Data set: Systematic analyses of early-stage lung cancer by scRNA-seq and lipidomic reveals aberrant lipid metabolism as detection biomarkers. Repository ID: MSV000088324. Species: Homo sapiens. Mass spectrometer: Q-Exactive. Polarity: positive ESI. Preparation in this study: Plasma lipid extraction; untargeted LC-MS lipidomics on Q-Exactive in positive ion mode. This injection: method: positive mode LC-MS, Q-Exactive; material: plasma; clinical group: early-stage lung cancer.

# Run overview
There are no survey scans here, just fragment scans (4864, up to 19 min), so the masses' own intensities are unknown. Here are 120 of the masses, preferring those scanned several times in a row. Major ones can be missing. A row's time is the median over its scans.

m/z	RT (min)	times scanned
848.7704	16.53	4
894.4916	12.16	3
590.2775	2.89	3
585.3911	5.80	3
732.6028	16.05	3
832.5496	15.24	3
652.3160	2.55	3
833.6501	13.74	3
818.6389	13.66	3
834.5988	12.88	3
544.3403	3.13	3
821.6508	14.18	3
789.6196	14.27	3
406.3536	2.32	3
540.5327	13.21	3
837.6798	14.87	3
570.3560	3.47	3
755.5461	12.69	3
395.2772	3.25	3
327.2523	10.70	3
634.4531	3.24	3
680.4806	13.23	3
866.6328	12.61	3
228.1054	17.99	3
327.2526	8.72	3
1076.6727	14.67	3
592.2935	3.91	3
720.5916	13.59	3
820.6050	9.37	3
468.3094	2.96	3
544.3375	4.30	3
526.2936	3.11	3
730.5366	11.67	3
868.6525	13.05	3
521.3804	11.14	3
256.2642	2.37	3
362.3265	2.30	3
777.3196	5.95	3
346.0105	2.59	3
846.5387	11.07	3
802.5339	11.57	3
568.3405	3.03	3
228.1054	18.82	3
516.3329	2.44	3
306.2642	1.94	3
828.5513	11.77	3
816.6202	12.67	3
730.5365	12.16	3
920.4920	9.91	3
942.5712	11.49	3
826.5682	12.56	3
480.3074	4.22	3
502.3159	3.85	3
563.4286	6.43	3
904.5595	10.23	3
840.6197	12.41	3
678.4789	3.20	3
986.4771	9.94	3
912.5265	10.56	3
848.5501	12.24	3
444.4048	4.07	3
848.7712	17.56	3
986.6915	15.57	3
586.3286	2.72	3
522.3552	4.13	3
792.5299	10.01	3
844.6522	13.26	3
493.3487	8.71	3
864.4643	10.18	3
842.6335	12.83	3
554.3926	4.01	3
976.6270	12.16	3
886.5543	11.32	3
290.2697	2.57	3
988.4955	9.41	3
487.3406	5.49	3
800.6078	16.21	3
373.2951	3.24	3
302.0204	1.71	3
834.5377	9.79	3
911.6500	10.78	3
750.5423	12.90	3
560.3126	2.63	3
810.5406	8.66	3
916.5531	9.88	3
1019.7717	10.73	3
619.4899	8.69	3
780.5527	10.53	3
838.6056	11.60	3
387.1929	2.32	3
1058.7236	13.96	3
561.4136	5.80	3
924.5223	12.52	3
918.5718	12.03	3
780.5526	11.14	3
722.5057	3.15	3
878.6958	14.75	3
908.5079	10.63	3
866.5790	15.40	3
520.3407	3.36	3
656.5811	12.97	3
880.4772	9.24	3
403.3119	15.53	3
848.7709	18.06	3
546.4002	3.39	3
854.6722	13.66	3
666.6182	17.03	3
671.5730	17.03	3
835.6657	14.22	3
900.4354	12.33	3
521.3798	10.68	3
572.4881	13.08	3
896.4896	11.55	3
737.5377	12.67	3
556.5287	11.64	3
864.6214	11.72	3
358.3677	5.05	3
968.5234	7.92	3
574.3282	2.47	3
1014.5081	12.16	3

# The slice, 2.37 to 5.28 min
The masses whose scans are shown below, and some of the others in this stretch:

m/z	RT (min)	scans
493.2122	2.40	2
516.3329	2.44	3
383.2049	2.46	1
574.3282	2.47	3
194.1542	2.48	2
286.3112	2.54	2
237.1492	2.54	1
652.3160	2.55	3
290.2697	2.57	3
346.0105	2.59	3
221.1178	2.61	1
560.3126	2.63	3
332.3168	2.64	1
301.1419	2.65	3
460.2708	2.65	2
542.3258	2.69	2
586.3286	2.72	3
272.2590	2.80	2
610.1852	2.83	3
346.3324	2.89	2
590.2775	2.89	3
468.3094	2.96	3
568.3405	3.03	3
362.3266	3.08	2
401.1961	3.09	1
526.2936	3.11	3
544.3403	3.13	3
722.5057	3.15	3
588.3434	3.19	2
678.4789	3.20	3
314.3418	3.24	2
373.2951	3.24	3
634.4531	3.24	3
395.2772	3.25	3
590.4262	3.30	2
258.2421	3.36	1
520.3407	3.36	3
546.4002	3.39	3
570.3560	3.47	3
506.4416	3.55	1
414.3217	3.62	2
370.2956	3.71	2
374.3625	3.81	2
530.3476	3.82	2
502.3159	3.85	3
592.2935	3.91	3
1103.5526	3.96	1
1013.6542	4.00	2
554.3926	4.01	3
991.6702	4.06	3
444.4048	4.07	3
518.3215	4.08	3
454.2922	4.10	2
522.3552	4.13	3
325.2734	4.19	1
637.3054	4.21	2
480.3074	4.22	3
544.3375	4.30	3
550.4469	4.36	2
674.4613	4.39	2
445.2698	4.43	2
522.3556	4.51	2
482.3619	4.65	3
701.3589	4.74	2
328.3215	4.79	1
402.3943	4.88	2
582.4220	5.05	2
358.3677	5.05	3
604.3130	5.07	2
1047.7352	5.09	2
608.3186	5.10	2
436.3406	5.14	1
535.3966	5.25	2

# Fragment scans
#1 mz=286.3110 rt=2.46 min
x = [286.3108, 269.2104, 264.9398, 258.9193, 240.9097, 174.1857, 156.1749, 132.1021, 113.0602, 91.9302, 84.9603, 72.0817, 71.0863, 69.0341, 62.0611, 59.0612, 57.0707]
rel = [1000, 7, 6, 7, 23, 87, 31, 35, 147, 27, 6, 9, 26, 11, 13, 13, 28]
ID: Ion C18H40NO+, likely [M+H]+ of C18H39NO; structure open.

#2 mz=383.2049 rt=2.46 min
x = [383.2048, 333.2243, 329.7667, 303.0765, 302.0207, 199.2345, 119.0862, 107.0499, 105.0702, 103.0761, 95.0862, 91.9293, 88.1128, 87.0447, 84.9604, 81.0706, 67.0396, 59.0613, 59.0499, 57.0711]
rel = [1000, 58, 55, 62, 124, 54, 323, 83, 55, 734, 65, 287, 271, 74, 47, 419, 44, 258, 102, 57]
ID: Tentatively Tributyl citrate, CCCCOC(=O)CC(O)(CC(=O)OCCCC)C(=O)OCCCC (C18H32O7, [M+Na]+). This scan alone may not settle the call.
Peaks:
  m/z 57.0711 C4H9+
  m/z 59.0499 C3H7O+
  m/z 81.0706 C6H9+
  m/z 87.0447 C4H7O2+
  m/z 95.0862 C7H11+
  m/z 103.0761 C5H11O2+
  m/z 105.0702 C8H9+
  m/z 107.0499 C7H7O+
  m/z 119.0862 C9H11+
  m/z 383.2048 C18H32NaO7+ precursor
Ranked candidates for C18H32O7 [M+Na]+:
  65% Tributyl citrate, CCCCOC(=O)CC(O)(CC(=O)OCCCC)C(=O)OCCCC
  35% something else

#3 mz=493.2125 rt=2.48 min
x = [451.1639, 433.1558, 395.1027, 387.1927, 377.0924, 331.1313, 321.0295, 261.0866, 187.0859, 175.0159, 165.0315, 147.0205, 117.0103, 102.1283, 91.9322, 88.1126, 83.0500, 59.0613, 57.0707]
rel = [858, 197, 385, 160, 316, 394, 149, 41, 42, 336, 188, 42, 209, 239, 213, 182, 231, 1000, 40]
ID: By mass alone: 102.1283 C6H16N+, 88.1126 C5H14N+, 59.0613 C2H7N2+. Formula: undetermined. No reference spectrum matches.

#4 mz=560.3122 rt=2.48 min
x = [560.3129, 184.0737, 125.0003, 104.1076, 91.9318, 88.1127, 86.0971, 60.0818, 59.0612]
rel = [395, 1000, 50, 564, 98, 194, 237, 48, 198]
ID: By mass alone: 104.1076 C5H14NO+, 88.1127 C5H14N+, 86.0971 C5H12N+, 59.0612 C2H7N2+. Commonly read as 104.1076 (choline), though other structures fit. Formula: undetermined. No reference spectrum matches.

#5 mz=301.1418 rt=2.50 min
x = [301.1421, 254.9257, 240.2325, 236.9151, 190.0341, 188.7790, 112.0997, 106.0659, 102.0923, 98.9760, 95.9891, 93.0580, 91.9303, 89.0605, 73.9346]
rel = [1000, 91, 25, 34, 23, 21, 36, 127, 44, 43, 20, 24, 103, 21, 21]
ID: By mass alone: 106.0659 C7H8N+, 89.0605 C4H9O2+. Commonly read as 89.0605 (polyethylene glycol unit), though other structures fit. Formula: undetermined. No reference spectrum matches.

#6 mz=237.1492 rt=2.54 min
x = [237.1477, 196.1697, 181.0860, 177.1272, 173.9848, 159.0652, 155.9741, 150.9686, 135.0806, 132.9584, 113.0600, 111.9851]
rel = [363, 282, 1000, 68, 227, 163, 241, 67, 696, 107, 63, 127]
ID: Best ion formula, uncertain: C14H21O3+.
Peaks:
  m/z 113.0600 C6H9O2+
  m/z 135.0806 C9H11O+
  m/z 177.1272 C12H17O+ (loss of C2H4O2)
  m/z 181.0860 C10H13O3+ (loss of C4H8)
  m/z 237.1477 C14H21O3+ precursor

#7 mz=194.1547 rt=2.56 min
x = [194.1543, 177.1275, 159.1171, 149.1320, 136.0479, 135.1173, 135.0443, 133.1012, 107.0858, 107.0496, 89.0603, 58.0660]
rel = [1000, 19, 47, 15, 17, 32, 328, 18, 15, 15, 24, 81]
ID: Ion C12H20NO+, likely [M+H]+ of C12H19NO; structure open.

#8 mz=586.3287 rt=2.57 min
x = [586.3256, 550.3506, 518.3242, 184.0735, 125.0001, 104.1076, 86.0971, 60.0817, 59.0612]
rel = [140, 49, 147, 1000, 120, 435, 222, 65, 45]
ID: By mass alone: 104.1076 C5H14NO+, 86.0971 C5H12N+, 60.0817 C3H10N+. Commonly read as 104.1076 (choline), though other structures fit. Formula: undetermined. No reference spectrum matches.

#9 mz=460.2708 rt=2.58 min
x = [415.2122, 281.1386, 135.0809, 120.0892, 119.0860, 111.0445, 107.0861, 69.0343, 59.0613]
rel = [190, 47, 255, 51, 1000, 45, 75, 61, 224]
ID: By mass alone: 119.0860 C9H11+, 107.0861 C8H11+, 59.0613 C2H7N2+. Formula: undetermined. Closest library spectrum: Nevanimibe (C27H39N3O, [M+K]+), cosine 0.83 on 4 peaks; too weak to name it.

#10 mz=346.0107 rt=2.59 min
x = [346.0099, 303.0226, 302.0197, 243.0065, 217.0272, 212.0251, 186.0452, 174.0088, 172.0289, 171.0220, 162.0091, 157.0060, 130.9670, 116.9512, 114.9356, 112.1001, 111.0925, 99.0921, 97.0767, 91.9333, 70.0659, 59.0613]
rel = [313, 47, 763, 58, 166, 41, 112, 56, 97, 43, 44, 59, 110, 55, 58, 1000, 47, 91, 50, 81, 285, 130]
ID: By mass alone: 99.0921 C5H11N2+, 70.0659 C4H8N+, 59.0613 C2H7N2+. Commonly read as 70.0659 (proline immonium), though other structures fit. Formula: undetermined. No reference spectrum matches.

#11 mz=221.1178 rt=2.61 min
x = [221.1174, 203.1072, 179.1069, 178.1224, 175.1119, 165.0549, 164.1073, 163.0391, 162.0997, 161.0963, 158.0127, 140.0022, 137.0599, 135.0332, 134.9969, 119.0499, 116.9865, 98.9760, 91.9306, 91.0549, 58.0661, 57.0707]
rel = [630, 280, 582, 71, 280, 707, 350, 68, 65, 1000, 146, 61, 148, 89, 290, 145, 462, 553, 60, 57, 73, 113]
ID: Composition C13H17O3+; not identified further.
Peaks:
  m/z 57.0707 C4H9+
  m/z 91.0549 C7H7+
  m/z 119.0499 C8H7O+
  m/z 137.0599 C8H9O2+ (loss of C5H8O)
  m/z 161.0963 C11H13O+ (loss of C2H4O2)
  m/z 163.0391 C9H7O3+ (loss of C4H10)
  m/z 165.0549 C9H9O3+ (loss of C4H8)
  m/z 175.1119 C12H15O+ (loss of CH2O2)
  m/z 179.1069 C11H15O2+ (loss of C2H2O)
  m/z 203.1072 C13H15O2+ (loss of H2O)
  m/z 221.1174 C13H17O3+ precursor

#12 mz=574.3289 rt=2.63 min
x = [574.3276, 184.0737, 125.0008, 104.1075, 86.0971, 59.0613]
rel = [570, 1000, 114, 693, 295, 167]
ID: Best ion formula, uncertain: C26H54ClNO8P+. This scan alone may not settle the call.
Peaks:
  m/z 86.0971 C5H12N+
  m/z 104.1075 C5H14NO+
  m/z 574.3276 C26H54ClNO8P+ precursor
Ranked candidates for C26H54ClNO8P [M]+:
  10% CCCCCCCCC(O)C(Cl)CCCCCCCC(=O)OC(CO)CO[P+]([O-])(O)OCC[N+](C)(C)C
  90% something else

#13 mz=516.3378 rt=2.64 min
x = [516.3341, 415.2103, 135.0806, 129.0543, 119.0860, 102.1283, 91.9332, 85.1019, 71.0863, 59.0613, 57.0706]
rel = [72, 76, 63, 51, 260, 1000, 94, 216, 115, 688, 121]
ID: By mass alone: 119.0860 C9H11+, 102.1283 C6H16N+, 85.1019 C6H13+, 71.0863 C5H11+, 59.0613 C2H7N2+, 57.0706 C4H9+. Formula: undetermined. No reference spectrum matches.

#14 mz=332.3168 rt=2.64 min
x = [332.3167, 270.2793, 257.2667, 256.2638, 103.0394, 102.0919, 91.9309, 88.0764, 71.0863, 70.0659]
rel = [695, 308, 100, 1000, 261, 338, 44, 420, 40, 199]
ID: Composition C19H42NO3+; not identified further.
Peaks:
  m/z 71.0863 C5H11+
  m/z 103.0394 C4H7O3+
  m/z 256.2638 C16H34NO+ (loss of C3H8O2)
  m/z 270.2793 C17H36NO+ (loss of C2H6O2)
  m/z 332.3167 C19H42NO3+ precursor

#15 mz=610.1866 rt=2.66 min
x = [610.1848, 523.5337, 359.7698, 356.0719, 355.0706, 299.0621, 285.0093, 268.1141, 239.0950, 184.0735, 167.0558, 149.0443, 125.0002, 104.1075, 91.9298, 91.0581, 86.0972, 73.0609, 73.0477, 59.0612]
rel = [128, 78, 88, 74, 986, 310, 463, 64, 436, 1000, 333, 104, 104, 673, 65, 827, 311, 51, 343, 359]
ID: Likely siloxane background ion. This scan alone may not settle the call.

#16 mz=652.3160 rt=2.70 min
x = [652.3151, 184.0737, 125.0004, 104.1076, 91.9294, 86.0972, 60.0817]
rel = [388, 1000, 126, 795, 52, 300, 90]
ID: By mass alone: 104.1076 C5H14NO+, 86.0972 C5H12N+, 60.0817 C3H10N+. Commonly read as 104.1076 (choline), though other structures fit. Formula: undetermined. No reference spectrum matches.

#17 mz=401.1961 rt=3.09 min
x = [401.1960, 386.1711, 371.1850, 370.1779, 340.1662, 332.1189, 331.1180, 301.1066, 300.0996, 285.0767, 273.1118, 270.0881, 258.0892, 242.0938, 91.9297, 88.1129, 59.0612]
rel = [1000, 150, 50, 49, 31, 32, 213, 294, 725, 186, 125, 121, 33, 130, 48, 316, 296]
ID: [M+H]+ of C23H28O6; a weak lead is Schisandrin B, COc1cc2c(c(OC)c1OC)-c1c(cc3c(c1OC)OCO3)CC(C)C(C)C2 or something close to it. Class: Tannins.
Peaks:
  m/z 242.0938 C15H14O3+•
  m/z 270.0881 C16H14O4+•
  m/z 273.1118 C16H17O4+
  m/z 285.0767 C16H13O5+
  m/z 300.0996 C17H16O5+•
  m/z 301.1066 C17H17O5+
  m/z 331.1180 C18H19O6+ (loss of C5H10)
  m/z 371.1850 C22H27O5+ (loss of CH2O)
  m/z 401.1960 C23H29O6+ precursor
Ranked candidates for C23H28O6 [M+H]+:
  50% Schisandrin B, COc1cc2c(c(OC)c1OC)-c1c(cc3c(c1OC)OCO3)CC(C)C(C)C2
  11% COc1cc2c(c(OC)c1OC)-c1c(cc3c(c1OC)OCO3)C(C)C(C)(C)C2
  10% COc1cc2c(c(OC)c1OC)-c1c(cc(OC)c3c1OCO3)CC(C)C(C)C2
  3% COc1cc2c(c(O)c1OC)-c1c(cc3c(c1OC)OCO3)C(C)C(C)C(C)C2
  26% something else

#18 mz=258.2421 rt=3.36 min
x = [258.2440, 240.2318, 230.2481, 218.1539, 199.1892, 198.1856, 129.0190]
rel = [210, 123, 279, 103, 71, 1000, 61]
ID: Ion C15H32NO2+, likely [M+H]+ of C15H31NO2; structure open.
Peaks:
  m/z 198.1856 C12H24NO+ (loss of C3H8O)
  m/z 230.2481 C14H32NO+ (loss of CO)
  m/z 240.2318 C15H30NO+ (loss of H2O)
  m/z 258.2440 C15H32NO2+ precursor

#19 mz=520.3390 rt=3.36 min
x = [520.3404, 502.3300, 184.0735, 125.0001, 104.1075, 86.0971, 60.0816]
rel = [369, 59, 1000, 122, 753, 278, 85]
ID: LPC 18:2, C26H50NO7P, [M+H]+; lysophosphatidylcholine by its class-specific fragments.
Peaks:
  m/z 60.0816 C3H10N+
  m/z 86.0971 C5H12N+
  m/z 104.1075 C5H14NO+
  m/z 125.0001 C2H6O4P+
  m/z 184.0735 C5H15NO4P+
  m/z 502.3300 C26H49NO6P+ (loss of H2O)
  m/z 520.3404 C26H51NO7P+ precursor

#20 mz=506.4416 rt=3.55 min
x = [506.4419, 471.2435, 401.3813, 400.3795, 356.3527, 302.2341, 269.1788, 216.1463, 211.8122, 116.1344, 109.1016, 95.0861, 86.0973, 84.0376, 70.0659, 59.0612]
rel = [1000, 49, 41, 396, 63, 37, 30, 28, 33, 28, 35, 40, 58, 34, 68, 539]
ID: By mass alone: 109.1016 C8H13+, 95.0861 C7H11+, 86.0973 C5H12N+, 70.0659 C4H8N+, 59.0612 C2H7N2+. Formula: undetermined. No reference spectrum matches.

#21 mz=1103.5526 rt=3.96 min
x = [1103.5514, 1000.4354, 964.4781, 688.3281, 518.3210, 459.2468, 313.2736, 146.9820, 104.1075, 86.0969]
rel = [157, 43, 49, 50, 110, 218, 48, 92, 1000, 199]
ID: By mass alone: 104.1075 C5H14NO+, 86.0969 C5H12N+. Commonly read as 104.1075 (choline), though other structures fit. Formula: undetermined. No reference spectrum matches.

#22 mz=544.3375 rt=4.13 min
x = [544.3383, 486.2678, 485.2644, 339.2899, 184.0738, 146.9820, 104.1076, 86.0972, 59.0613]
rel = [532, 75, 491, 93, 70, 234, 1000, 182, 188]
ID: [M+Na]+ of LPC 18:1, C26H52NO7P; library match, given at the level the spectrum supports. Belongs to lysophosphatidylcholine.
Peaks:
  m/z 86.0972 C5H12N+
  m/z 104.1076 C5H14NO+
  m/z 146.9820 C2H5NaO4P+
  m/z 485.2644 C23H43NaO7P+ (loss of C3H9N)
  m/z 544.3383 C26H52NNaO7P+ precursor

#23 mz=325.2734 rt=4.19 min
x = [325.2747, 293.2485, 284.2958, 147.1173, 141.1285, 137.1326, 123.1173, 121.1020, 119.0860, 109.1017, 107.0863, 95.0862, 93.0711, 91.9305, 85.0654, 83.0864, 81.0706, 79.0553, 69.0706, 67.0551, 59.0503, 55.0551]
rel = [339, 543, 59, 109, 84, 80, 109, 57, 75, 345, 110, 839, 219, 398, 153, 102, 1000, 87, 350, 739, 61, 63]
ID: Composition C20H37O3+; not identified further.
Peaks:
  m/z 55.0551 C4H7+
  m/z 59.0503 C3H7O+
  m/z 67.0551 C5H7+
  m/z 69.0706 C5H9+
  m/z 79.0553 C6H7+
  m/z 81.0706 C6H9+
  m/z 83.0864 C6H11+
  m/z 85.0654 C5H9O+
  m/z 93.0711 C7H9+
  m/z 95.0862 C7H11+
  m/z 107.0863 C8H11+
  m/z 109.1017 C8H13+
  m/z 119.0860 C9H11+
  m/z 121.1020 C9H13+
  m/z 123.1173 C9H15+
  m/z 137.1326 C10H17+
  m/z 141.1285 C9H17O+
  m/z 147.1173 C11H15+
  m/z 293.2485 C19H33O2+ (loss of CH4O)
  m/z 325.2747 C20H37O3+ precursor

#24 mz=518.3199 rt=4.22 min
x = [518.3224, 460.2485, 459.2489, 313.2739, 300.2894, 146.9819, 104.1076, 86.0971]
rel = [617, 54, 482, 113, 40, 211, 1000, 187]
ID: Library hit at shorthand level: LPC 16:0 | C24H50NO7P | [M+Na]+. (lysophosphatidylcholine).
Peaks:
  m/z 86.0971 C5H12N+
  m/z 104.1076 C5H14NO+
  m/z 146.9819 C2H5NaO4P+
  m/z 313.2739 C19H37O3+
  m/z 459.2489 C21H41NaO7P+ (loss of C3H9N)
  m/z 460.2485 C20H40NNaO7P+ (loss of C4H10)
  m/z 518.3224 C24H50NNaO7P+ precursor

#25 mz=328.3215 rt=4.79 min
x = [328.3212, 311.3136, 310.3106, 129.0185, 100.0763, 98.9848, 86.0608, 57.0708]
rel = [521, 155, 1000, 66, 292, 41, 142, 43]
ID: Ion C20H42NO2+, likely [M+H]+ of C20H41NO2; structure open.
Peaks:
  m/z 57.0708 C4H9+
  m/z 86.0608 C4H8NO+
  m/z 100.0763 C5H10NO+
  m/z 310.3106 C20H40NO+ (loss of H2O)
  m/z 328.3212 C20H42NO2+ precursor

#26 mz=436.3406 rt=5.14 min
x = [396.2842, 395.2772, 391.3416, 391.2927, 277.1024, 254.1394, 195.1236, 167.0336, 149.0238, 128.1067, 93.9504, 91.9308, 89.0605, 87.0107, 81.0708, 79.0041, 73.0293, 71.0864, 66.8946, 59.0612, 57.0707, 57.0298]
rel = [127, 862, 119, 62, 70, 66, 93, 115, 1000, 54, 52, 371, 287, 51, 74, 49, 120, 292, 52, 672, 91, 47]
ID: Composition C26H46NO4+; not identified further. This scan alone may not settle the call. Some main peaks are unassigned, so the spectrum may be mixed.

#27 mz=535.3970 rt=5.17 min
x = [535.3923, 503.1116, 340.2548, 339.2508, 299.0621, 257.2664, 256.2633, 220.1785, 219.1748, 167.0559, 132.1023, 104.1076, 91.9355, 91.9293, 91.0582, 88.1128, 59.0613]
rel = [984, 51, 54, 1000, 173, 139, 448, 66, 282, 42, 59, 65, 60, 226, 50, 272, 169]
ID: By mass alone: 104.1076 C5H14NO+, 88.1128 C5H14N+, 59.0613 C2H7N2+. Formula: undetermined. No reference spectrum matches.

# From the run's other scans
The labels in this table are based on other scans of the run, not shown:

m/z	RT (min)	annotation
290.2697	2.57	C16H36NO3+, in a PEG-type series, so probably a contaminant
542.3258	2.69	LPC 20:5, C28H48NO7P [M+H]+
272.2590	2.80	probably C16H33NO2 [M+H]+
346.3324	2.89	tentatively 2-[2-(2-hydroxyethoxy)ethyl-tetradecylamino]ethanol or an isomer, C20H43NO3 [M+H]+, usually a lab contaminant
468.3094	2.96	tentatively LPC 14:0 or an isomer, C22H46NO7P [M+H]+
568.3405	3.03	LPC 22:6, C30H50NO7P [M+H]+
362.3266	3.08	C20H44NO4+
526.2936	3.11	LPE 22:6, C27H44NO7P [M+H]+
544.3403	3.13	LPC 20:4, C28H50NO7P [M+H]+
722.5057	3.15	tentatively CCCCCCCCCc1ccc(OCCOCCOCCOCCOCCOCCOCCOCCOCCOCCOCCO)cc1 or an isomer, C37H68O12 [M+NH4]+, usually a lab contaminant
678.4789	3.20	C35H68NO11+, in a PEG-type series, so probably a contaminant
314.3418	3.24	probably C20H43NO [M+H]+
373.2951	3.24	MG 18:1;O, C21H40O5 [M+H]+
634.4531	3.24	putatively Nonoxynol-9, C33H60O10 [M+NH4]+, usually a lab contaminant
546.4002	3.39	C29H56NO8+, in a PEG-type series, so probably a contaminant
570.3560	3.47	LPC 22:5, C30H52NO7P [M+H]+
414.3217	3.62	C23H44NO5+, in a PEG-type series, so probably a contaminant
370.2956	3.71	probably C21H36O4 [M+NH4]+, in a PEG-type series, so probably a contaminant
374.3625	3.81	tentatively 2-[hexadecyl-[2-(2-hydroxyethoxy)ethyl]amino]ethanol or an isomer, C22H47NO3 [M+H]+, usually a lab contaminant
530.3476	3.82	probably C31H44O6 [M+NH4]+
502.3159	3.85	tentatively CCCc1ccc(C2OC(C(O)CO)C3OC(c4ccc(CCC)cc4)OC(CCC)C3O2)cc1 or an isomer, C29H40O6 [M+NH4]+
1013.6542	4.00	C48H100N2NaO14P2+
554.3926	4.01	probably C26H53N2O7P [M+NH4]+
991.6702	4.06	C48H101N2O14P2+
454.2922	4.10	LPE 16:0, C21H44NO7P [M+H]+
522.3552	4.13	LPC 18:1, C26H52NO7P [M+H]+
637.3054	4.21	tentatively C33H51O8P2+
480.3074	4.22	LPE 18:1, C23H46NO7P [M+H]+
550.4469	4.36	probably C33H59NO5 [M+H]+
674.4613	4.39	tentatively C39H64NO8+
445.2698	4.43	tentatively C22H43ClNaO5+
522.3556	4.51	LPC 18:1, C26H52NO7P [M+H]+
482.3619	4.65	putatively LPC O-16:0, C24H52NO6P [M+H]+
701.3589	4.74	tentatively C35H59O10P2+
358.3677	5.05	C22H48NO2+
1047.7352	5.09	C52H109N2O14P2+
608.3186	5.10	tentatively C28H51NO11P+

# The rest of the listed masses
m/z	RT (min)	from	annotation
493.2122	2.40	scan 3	no label
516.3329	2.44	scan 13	no label
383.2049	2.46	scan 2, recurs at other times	tentatively Tributyl citrate, C18H32O7 [M+Na]+, usually a lab contaminant (perhaps background, or a peak's tail)
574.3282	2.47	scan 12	tentatively C26H54ClNO8P+
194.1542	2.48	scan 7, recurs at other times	probably C12H19NO [M+H]+ (perhaps background, or a peak's tail)
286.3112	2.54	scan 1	probably C18H39NO [M+H]+
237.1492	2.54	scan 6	tentatively C14H21O3+
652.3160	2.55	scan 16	no label
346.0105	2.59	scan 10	no label
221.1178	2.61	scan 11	C13H17O3+
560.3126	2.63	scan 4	no label
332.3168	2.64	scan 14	C19H42NO3+
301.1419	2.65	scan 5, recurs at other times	no label (perhaps background, or a peak's tail)
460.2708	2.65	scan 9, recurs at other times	no label (perhaps background, or a peak's tail)
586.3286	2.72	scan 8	no label
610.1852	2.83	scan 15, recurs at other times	probably a siloxane background ion (perhaps background, or a peak's tail)
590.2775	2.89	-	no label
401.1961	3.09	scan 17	tentatively Schisandrin B or an isomer, C23H28O6 [M+H]+
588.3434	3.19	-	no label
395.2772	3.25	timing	probably [M+Na]+ of the molecule that gives 373.2951 (MG 18:1;O)
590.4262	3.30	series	likely an ethoxylated polymer, one of a series 44.026 Da apart in neutral mass
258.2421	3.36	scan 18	probably C15H31NO2 [M+H]+
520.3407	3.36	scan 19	LPC 18:2, C26H50NO7P [M+H]+
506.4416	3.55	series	likely an ethoxylated polymer, one of a series 44.026 Da apart in neutral mass
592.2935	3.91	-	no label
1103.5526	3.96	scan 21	no label
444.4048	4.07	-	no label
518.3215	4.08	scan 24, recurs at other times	putatively LPC 16:0, C24H50NO7P [M+Na]+ (perhaps background, or a peak's tail)
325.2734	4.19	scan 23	C20H37O3+
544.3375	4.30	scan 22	putatively LPC 18:1, C26H52NO7P [M+Na]+
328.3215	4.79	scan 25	probably C20H41NO2 [M+H]+
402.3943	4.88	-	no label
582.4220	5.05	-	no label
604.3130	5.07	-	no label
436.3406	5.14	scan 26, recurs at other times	probably C26H46NO4+ (the spectrum may be mixed) (perhaps background, or a peak's tail)
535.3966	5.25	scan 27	no label

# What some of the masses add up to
- At 3.24 min, 2 masses probably come from one molecule, MG 18:1;O (C21H40O5): 373.2951 [M+H]+ and 395.2772 [M+Na]+.